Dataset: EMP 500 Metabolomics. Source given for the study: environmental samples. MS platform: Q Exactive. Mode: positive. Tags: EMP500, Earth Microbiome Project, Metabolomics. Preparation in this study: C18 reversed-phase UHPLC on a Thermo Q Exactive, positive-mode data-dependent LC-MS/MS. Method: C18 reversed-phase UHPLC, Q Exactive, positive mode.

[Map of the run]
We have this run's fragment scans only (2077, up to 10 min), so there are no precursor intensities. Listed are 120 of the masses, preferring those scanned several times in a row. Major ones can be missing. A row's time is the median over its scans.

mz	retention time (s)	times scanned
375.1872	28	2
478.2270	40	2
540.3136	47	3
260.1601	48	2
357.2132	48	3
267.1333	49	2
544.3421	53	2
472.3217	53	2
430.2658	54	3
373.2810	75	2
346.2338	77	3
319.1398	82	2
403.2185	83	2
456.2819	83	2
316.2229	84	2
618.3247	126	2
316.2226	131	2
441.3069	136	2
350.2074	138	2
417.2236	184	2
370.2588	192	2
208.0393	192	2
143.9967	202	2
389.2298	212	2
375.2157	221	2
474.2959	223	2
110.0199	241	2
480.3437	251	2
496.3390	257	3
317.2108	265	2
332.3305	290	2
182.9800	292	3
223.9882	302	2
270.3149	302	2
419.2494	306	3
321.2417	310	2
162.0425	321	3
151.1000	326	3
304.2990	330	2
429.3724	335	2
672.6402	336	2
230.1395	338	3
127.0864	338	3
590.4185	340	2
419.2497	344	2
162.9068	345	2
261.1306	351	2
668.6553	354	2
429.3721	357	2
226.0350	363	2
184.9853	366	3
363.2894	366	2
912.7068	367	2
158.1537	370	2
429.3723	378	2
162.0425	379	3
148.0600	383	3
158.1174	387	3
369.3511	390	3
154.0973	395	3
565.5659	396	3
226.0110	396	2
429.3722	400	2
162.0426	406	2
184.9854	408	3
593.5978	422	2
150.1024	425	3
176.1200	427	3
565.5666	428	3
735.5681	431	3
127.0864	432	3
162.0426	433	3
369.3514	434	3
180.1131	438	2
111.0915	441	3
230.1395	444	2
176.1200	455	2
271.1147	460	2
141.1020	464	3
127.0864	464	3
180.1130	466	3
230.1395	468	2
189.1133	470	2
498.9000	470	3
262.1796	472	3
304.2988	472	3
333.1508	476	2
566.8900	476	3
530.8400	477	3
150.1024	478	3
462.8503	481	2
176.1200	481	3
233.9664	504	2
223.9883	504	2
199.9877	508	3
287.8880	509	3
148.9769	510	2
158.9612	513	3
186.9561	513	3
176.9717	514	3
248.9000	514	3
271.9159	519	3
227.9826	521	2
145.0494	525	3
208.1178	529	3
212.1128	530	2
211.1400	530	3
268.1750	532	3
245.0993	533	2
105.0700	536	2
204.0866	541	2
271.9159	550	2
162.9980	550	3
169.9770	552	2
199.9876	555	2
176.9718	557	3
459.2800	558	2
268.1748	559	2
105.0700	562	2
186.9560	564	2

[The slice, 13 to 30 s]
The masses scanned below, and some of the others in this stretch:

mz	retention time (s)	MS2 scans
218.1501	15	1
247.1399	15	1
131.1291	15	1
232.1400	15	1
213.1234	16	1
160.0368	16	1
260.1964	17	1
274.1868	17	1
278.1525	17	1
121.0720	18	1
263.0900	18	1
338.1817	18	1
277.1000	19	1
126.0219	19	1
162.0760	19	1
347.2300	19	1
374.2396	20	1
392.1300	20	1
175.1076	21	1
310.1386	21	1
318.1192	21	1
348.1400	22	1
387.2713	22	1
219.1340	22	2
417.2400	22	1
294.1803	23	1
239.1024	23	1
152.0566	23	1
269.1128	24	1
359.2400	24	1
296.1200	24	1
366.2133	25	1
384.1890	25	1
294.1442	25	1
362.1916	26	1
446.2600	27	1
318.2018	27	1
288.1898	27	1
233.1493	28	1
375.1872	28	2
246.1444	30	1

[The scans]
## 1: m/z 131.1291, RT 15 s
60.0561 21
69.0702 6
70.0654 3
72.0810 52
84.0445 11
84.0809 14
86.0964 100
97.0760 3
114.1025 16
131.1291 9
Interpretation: Composition C5H15N4+; not identified further.

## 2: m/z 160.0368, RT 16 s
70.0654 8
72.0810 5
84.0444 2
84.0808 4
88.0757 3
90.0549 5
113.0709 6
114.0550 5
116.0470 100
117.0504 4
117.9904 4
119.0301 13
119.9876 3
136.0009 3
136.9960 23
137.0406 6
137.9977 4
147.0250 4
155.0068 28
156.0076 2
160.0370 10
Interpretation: Ion formula probably C7H7NNaO2+.
Chance of each structure for C7H7NO2 [M+Na]+: 6-methylpyridine-2-carboxylic acid, Cc1cccc(C(=O)O)n1, p=0.25; 3-Methylpicolinic acid, Cc1cccnc1C(=O)O, p=0.09; Methyl nicotinate, COC(=O)c1cccnc1, p=0.03; not listed, p=0.63
Fragment ions: 116.0470 C6H7NNa+ (loss of CO2); 117.9904 C4HNNaO2+ (loss of C3H6); 160.0370 C7H7NNaO2+ precursor

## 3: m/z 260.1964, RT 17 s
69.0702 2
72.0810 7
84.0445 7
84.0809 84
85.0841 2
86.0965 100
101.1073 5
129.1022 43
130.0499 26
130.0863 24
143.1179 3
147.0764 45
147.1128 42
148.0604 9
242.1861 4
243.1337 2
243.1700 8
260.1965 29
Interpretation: C12H26N3O3+; most likely C12H25N3O3 as [M+H]+. No structure assigned.
Chance of each structure for C12H25N3O3 [M+H]+: Lysyl-Isoleucine, CCC(C)C(NC(=O)C(N)CCCCN)C(=O)O, p=0.09; isoleucyl-lysine, CCC(C)C(N)C(=O)NC(CCCCN)C(=O)O, p=0.05; H-Lys-Leu-OH, CC(C)CC(NC(=O)C(N)CCCCN)C(=O)O, p=0.05; 6-amino-2-(2-aminohexanoylamino)hexanoic acid, CCCCC(N)C(=O)NC(CCCCN)C(=O)O, p=0.03; not listed, p=0.78
Fragment ions: 72.0810 C4H10N+; 84.0445 C4H6NO+; 84.0809 C5H10N+; 86.0965 C5H12N+; 101.1073 C5H13N2+; 129.1022 C6H13N2O+; 130.0499 C5H8NO3+; 130.0863 C6H12NO2+; 147.0764 C5H11N2O3+; 147.1128 C6H15N2O2+; 243.1700 C12H23N2O3+ (loss of NH3); 260.1965 C12H26N3O3+ precursor

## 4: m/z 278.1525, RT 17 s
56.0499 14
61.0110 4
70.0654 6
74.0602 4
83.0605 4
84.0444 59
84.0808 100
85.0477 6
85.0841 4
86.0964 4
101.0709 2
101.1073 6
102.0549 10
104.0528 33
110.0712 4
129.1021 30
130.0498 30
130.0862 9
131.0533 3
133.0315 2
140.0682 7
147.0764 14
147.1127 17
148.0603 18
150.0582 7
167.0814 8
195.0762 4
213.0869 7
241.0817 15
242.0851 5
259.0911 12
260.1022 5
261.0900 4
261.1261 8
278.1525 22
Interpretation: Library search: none. Candidate ion formulas, none certain: C11H24N3O3S+, score 0.85. Top candidate: [M+H]+ of C11H23N3O3S. Assuming C11H24N3O3S+: assigned ions: 261.1261 C11H21N2O3S+, 167.0814 C8H11N2O2+, 150.0582 C5H12NO2S+, 147.1127 C6H15N2O2+, 147.0764 C5H11N2O3+, 130.0862 C6H12NO2+, 130.0498 C5H8NO3+, 129.1021 C6H13N2O+, 104.0528 C4H10NS+, 102.0549 C4H8NO2+, 101.1073 C5H13N2+, 84.0808 C5H10N+, 84.0444 C4H6NO+, 83.0605 C4H7N2+, 70.0654 C4H8N+, 61.0110 C2H5S+, 56.0499 C3H6N+.

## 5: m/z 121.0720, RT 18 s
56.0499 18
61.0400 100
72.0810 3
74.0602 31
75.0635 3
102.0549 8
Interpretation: Ion formula probably C2H9N4O2+.

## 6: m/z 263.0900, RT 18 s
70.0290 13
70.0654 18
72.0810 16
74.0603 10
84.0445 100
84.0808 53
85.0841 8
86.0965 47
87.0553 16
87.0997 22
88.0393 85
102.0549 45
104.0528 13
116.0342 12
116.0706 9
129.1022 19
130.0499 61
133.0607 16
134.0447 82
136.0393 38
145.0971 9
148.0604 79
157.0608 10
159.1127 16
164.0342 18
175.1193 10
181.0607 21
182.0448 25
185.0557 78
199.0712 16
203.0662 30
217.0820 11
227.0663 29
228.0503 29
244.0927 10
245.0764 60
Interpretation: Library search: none. No formula scored well. By mass alone: 159.1127 C7H15N2O2+, 157.0608 C6H9N2O3+, 145.0971 C6H13N2O2+, 130.0499 C5H8NO3+, 129.1022 C6H13N2O+, 116.0706 C5H10NO2+, 116.0342 C4H6NO3+, 102.0549 C4H8NO2+, 88.0393 C3H6NO2+, 87.0553 C3H7N2O+, 86.0965 C5H12N+, 84.0808 C5H10N+, 84.0445 C4H6NO+, 74.0603 C3H8NO+, 72.0810 C4H10N+, 70.0654 C4H8N+, 70.0290 C3H4NO+. Often a marker: 86.0965 (leucine or isoleucine immonium), 84.0808 (lysine or pipecolate immonium), 84.0445 (glutamate or glutamine fragment); isomers are possible.

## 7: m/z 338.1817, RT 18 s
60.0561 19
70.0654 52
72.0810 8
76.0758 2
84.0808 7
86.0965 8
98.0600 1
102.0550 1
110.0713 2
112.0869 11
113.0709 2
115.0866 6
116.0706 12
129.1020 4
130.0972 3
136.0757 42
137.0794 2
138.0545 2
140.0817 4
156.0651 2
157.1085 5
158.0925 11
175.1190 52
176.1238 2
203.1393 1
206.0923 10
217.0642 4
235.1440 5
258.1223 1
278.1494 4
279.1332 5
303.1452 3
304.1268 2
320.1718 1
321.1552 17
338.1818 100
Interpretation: Likely Kyotorphin, N=C(N)NCCCC(NC(=O)C(N)Cc1ccc(O)cc1)C(=O)O or a close isomer (C15H23N5O4, [M+H]+).
Fragment ions: 70.0654 C4H8N+; 72.0810 C4H10N+; 76.0758 C3H10NO+; 84.0808 C5H10N+; 86.0965 C5H12N+; 112.0869 C5H10N3+; 113.0709 C5H9N2O+; 115.0866 C5H11N2O+; 116.0706 C5H10NO2+; 129.1020 C6H13N2O+; 130.0972 C5H12N3O+; 136.0757 C8H10NO+; 140.0817 C6H10N3O+; 157.1085 C6H13N4O+; 158.0925 C6H12N3O2+; 175.1190 C6H15N4O2+; 206.0923 C10H12N3O2+; 235.1440 C13H19N2O2+; 278.1494 C14H20N3O3+ (loss of CH4N2O); 279.1332 C14H19N2O4+ (loss of CH5N3); 303.1452 C15H19N4O3+ (loss of H2O + NH3); 321.1552 C15H21N4O4+ (loss of NH3); 338.1818 C15H24N5O4+ precursor

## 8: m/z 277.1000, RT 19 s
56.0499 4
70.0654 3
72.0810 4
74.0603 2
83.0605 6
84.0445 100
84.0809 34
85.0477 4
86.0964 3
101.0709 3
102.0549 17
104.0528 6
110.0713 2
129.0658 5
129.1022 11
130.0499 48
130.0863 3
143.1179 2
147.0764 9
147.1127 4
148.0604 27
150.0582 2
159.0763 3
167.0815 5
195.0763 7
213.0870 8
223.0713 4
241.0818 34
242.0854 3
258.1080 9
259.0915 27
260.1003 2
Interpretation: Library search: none. No formula scored well. By mass alone: 147.0764 C5H11N2O3+, 102.0549 C4H8NO2+, 84.0809 C5H10N+, 84.0445 C4H6NO+, 83.0605 C4H7N2+. Often a marker: 84.0809 (lysine or pipecolate immonium), 84.0445 (glutamate or glutamine fragment); isomers are possible.

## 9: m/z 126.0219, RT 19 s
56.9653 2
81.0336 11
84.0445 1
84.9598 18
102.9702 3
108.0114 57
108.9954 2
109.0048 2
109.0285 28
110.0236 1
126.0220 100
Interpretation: Tentatively Taurine, NCCS(=O)(=O)O (C2H7NO3S, [M+H]+).

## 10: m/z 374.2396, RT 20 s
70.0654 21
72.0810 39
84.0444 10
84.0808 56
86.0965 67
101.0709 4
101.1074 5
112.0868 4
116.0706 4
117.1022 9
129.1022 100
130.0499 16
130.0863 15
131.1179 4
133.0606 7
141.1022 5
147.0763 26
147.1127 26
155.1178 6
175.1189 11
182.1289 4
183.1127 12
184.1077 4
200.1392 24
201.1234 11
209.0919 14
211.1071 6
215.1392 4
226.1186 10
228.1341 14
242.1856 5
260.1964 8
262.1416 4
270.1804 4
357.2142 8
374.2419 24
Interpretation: [M+H]+ of C16H31N5O5; a weak lead is asparagylleucyllysine, CC(C)CC(NC(=O)C(N)CC(N)=O)C(=O)NC(CCCCN)C(=O)O or something close to it. Likely class: Polypeptides.
Chance of each structure for C16H31N5O5 [M+H]+: asparagylleucyllysine, CC(C)CC(NC(=O)C(N)CC(N)=O)C(=O)NC(CCCCN)C(=O)O, p=0.21; asparagylisoleucyllysine, CCC(C)C(NC(=O)C(N)CC(N)=O)C(=O)NC(CCCCN)C(=O)O, p=0.07; not listed, p=0.72
Fragment ions: 70.0654 C4H8N+; 72.0810 C4H10N+; 84.0444 C4H6NO+; 84.0808 C5H10N+; 86.0965 C5H12N+; 101.1074 C5H13N2+; 116.0706 C5H10NO2+; 117.1022 C5H13N2O+; 129.1022 C6H13N2O+; 130.0499 C5H8NO3+; 130.0863 C6H12NO2+; 133.0606 C4H9N2O3+; 141.1022 C7H13N2O+; 147.0763 C5H11N2O3+; 147.1127 C6H15N2O2+; 155.1178 C8H15N2O+; 175.1189 C6H15N4O2+; 183.1127 C9H15N2O2+; 184.1077 C8H14N3O2+; 200.1392 C9H18N3O2+; 201.1234 C9H17N2O3+; 211.1071 C10H15N2O3+; 226.1186 C10H16N3O3+; 228.1341 C10H18N3O3+; 242.1856 C12H24N3O2+; 260.1964 C12H26N3O3+; 357.2142 C16H29N4O5+ (loss of NH3); 374.2419 C16H32N5O5+ precursor

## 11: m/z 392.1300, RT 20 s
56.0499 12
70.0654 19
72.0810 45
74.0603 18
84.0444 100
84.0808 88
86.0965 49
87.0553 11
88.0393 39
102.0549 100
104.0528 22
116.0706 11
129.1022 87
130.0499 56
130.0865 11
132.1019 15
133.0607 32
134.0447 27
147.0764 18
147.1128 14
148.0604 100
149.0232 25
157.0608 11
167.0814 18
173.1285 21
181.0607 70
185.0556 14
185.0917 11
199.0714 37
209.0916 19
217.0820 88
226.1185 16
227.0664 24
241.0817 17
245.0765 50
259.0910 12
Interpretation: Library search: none. Candidate ion formulas, none certain: C14H22N3O10+, score 0.52; C15H26N3O5S2+, score 0.18. Top candidate: [M+H]+ of C14H21N3O10. Assuming C14H22N3O10+: fragment formulas: 245.0765 C9H13N2O6+, 241.0817 C10H13N2O5+, 227.0664 C9H11N2O5+, 226.1185 C10H16N3O3+, 217.0820 C8H13N2O5+, 209.0916 C10H13N2O3+, 199.0714 C8H11N2O4+, 185.0917 C8H13N2O3+, 185.0556 C7H9N2O4+, 181.0607 C8H9N2O3+, 173.1285 C8H17N2O2+, 167.0814 C8H11N2O2+, 157.0608 C6H9N2O3+, 149.0232 C8H5O3+, 148.0604 C5H10NO4+, 147.1128 C6H15N2O2+, 147.0764 C5H11N2O3+, 134.0447 C4H8NO4+, 133.0607 C4H9N2O3+, 132.1019 C6H14NO2+, 130.0865 C6H12NO2+, 130.0499 C5H8NO3+, 129.1022 C6H13N2O+, 116.0706 C5H10NO2+, 102.0549 C4H8NO2+, 88.0393 C3H6NO2+, 87.0553 C3H7N2O+, 86.0965 C5H12N+, 84.0808 C5H10N+, 84.0444 C4H6NO+, 74.0603 C3H8NO+, 72.0810 C4H10N+, 70.0654 C4H8N+, 56.0499 C3H6N+.

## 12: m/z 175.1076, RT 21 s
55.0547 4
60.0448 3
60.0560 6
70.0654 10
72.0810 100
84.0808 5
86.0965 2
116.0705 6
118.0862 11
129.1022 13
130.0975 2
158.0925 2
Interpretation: [M+H]+ of C7H14N2O3; a weak lead is Gly-Val, CC(C)C(NC(=O)CN)C(=O)O or something close to it. Likely class: Carboxylic acids and derivatives.
Fragment ions: 55.0547 C4H7+; 70.0654 C4H8N+; 72.0810 C4H10N+; 84.0808 C5H10N+ (loss of C2H5NO3); 116.0705 C5H10NO2+ (loss of C2H5NO); 118.0862 C5H12NO2+ (loss of C2H3NO); 129.1022 C6H13N2O+ (loss of CH2O2)

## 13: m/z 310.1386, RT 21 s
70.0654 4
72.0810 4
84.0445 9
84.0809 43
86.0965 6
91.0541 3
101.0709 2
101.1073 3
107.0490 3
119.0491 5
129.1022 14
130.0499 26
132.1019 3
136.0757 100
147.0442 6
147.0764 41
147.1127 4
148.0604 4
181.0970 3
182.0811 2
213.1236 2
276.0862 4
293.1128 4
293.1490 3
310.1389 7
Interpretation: Likely tyrosylglutamine, NC(=O)CCC(NC(=O)C(N)Cc1ccc(O)cc1)C(=O)O or a close isomer (C14H19N3O5, [M+H]+).
Fragment ions: 84.0445 C4H6NO+; 84.0809 C5H10N+; 86.0965 C5H12N+; 119.0491 C8H7O+; 129.1022 C6H13N2O+; 130.0499 C5H8NO3+; 136.0757 C8H10NO+; 147.0442 C9H7O2+; 147.0764 C5H11N2O3+; 310.1389 C14H20N3O5+ precursor

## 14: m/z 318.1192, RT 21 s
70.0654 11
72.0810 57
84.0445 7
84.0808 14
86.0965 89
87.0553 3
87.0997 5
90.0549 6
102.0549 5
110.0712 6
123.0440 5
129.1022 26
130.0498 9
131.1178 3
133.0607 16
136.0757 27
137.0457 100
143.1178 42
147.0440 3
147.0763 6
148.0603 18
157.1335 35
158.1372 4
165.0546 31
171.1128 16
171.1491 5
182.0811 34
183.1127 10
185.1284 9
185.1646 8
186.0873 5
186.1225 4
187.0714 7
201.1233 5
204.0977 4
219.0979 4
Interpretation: Ion formula probably C13H20NO8+. This scan alone may not settle the call.
Fragment ions: 70.0654 C4H8N+; 72.0810 C4H10N+; 84.0445 C4H6NO+; 84.0808 C5H10N+; 86.0965 C5H12N+; 90.0549 C3H8NO2+; 102.0549 C4H8NO2+; 123.0440 C7H7O2+; 130.0498 C5H8NO3+; 136.0757 C8H10NO+; 148.0603 C5H10NO4+; 165.0546 C9H9O3+; 182.0811 C9H12NO3+

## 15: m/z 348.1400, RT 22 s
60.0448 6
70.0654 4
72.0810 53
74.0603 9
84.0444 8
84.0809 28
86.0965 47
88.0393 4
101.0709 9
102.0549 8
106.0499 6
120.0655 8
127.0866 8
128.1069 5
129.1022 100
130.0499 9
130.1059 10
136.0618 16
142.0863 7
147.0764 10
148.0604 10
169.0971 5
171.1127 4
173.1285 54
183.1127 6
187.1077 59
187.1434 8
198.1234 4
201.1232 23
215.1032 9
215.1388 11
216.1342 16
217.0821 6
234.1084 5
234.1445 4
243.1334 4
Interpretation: Ion formula probably C13H22N3O8+. This scan alone may not settle the call.
Chance of each structure for C13H21N3O8 [M+H]+: Asp-Asp-Val, CC(C)C(NC(=O)C(CC(=O)O)NC(=O)C(N)CC(=O)O)C(=O)O, p=0.30; not listed, p=0.70
Fragment ions: 60.0448 C2H6NO+; 70.0654 C4H8N+; 72.0810 C4H10N+; 74.0603 C3H8NO+; 84.0444 C4H6NO+; 84.0809 C5H10N+; 86.0965 C5H12N+; 101.0709 C4H9N2O+; 102.0549 C4H8NO2+; 106.0499 C3H8NO3+; 120.0655 C4H10NO3+; 127.0866 C6H11N2O+; 128.1069 C7H14NO+; 129.1022 C6H13N2O+; 130.0499 C5H8NO3+; 142.0863 C7H12NO2+; 147.0764 C5H11N2O3+; 148.0604 C5H10NO4+; 169.0971 C8H13N2O2+; 173.1285 C8H17N2O2+; 183.1127 C9H15N2O2+; 187.1077 C8H15N2O3+; 187.1434 C9H19N2O2+; 198.1234 C9H16N3O2+; 201.1232 C9H17N2O3+; 215.1032 C9H15N2O4+; 215.1388 C10H19N2O3+; 216.1342 C9H18N3O3+; 217.0821 C8H13N2O5+; 234.1084 C8H16N3O5+; 234.1445 C9H20N3O4+; 243.1334 C11H19N2O4+

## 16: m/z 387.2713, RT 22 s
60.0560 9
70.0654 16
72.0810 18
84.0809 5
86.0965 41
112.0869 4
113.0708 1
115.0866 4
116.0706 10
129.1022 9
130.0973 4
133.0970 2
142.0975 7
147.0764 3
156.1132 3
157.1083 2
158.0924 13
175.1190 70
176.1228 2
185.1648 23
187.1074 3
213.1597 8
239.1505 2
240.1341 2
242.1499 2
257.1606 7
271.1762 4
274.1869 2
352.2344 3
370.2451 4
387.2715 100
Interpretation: [M+H]+ of C17H34N6O4; a weak lead is VIR, CCC(C)C(NC(=O)C(N)C(C)C)C(=O)NC(CCCN=C(N)N)C(=O)O or something close to it.
Chance of each structure for C17H34N6O4 [M+H]+: VIR, CCC(C)C(NC(=O)C(N)C(C)C)C(=O)NC(CCCN=C(N)N)C(=O)O, p=0.18; valylleucylarginine, CC(C)CC(NC(=O)C(N)C(C)C)C(=O)NC(CCCN=C(N)N)C(=O)O, p=0.10; not listed, p=0.72
Fragment ions: 70.0654 C4H8N+; 72.0810 C4H10N+; 84.0809 C5H10N+; 86.0965 C5H12N+; 112.0869 C5H10N3+; 115.0866 C5H11N2O+; 116.0706 C5H10NO2+; 129.1022 C6H13N2O+; 130.0973 C5H12N3O+; 142.0975 C6H12N3O+; 156.1132 C7H14N3O+; 158.0924 C6H12N3O2+; 175.1190 C6H15N4O2+; 185.1648 C10H21N2O+; 213.1597 C11H21N2O2+; 257.1606 C11H21N4O3+; 271.1762 C12H23N4O3+; 352.2344 C17H30N5O3+ (loss of H2O + NH3); 370.2451 C17H32N5O4+ (loss of NH3); 387.2715 C17H35N6O4+ precursor

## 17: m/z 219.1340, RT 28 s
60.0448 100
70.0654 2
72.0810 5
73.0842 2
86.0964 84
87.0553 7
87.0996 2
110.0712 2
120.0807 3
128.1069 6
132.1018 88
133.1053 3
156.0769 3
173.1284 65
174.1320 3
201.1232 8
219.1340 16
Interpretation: Serylleucine, C9H18N2O4, [M+H]+, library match (level 2). SMILES CC(C)CC(NC(=O)C(N)CO)C(=O)O The isomer Ser-Ile (CCC(C)C(NC(=O)C(N)CO)C(=O)O) fits about as well.
Fragment ions: 60.0448 C2H6NO+; 70.0654 C4H8N+; 72.0810 C4H10N+; 86.0964 C5H12N+; 87.0553 C3H7N2O+; 128.1069 C7H14NO+ (loss of C2H5NO3); 132.1018 C6H14NO2+ (loss of C3H5NO2); 173.1284 C8H17N2O2+ (loss of CH2O2); 201.1232 C9H17N2O3+ (loss of H2O); 219.1340 C9H19N2O4+ precursor

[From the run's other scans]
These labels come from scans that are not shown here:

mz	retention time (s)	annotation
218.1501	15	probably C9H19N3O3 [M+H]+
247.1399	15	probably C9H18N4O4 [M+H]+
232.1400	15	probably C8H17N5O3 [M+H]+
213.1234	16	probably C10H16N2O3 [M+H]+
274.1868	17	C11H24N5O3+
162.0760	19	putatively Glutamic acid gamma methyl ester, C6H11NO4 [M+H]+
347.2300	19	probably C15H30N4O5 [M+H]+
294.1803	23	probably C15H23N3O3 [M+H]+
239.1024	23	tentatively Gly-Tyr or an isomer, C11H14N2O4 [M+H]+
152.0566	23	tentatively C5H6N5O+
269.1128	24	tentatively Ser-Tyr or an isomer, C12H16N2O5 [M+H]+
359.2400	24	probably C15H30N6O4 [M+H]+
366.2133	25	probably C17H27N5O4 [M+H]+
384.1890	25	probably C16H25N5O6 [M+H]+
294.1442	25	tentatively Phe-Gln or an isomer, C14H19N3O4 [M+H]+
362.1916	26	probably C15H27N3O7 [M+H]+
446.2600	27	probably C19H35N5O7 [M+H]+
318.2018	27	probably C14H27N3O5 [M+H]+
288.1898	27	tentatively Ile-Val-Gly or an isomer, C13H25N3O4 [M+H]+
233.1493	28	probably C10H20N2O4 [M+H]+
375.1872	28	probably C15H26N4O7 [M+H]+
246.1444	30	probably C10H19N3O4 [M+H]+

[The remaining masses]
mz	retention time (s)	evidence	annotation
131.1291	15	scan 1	probably C5H15N4+
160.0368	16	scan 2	tentatively C7H7NNaO2+
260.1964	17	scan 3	probably C12H25N3O3 [M+H]+
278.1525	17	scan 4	no label
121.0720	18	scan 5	tentatively C2H9N4O2+
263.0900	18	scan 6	no label
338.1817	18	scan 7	likely Kyotorphin or an isomer, C15H23N5O4 [M+H]+
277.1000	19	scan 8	no label
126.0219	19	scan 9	tentatively Taurine, C2H7NO3S [M+H]+
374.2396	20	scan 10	tentatively asparagylleucyllysine or an isomer, C16H31N5O5 [M+H]+
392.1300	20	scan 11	no label
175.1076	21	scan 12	tentatively Gly-Val or an isomer, C7H14N2O3 [M+H]+
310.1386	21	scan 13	likely tyrosylglutamine or an isomer, C14H19N3O5 [M+H]+
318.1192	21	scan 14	tentatively C13H20NO8+
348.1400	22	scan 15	tentatively C13H22N3O8+
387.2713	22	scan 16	tentatively VIR or an isomer, C17H34N6O4 [M+H]+
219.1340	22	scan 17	putatively Serylleucine or an isomer, C9H18N2O4 [M+H]+
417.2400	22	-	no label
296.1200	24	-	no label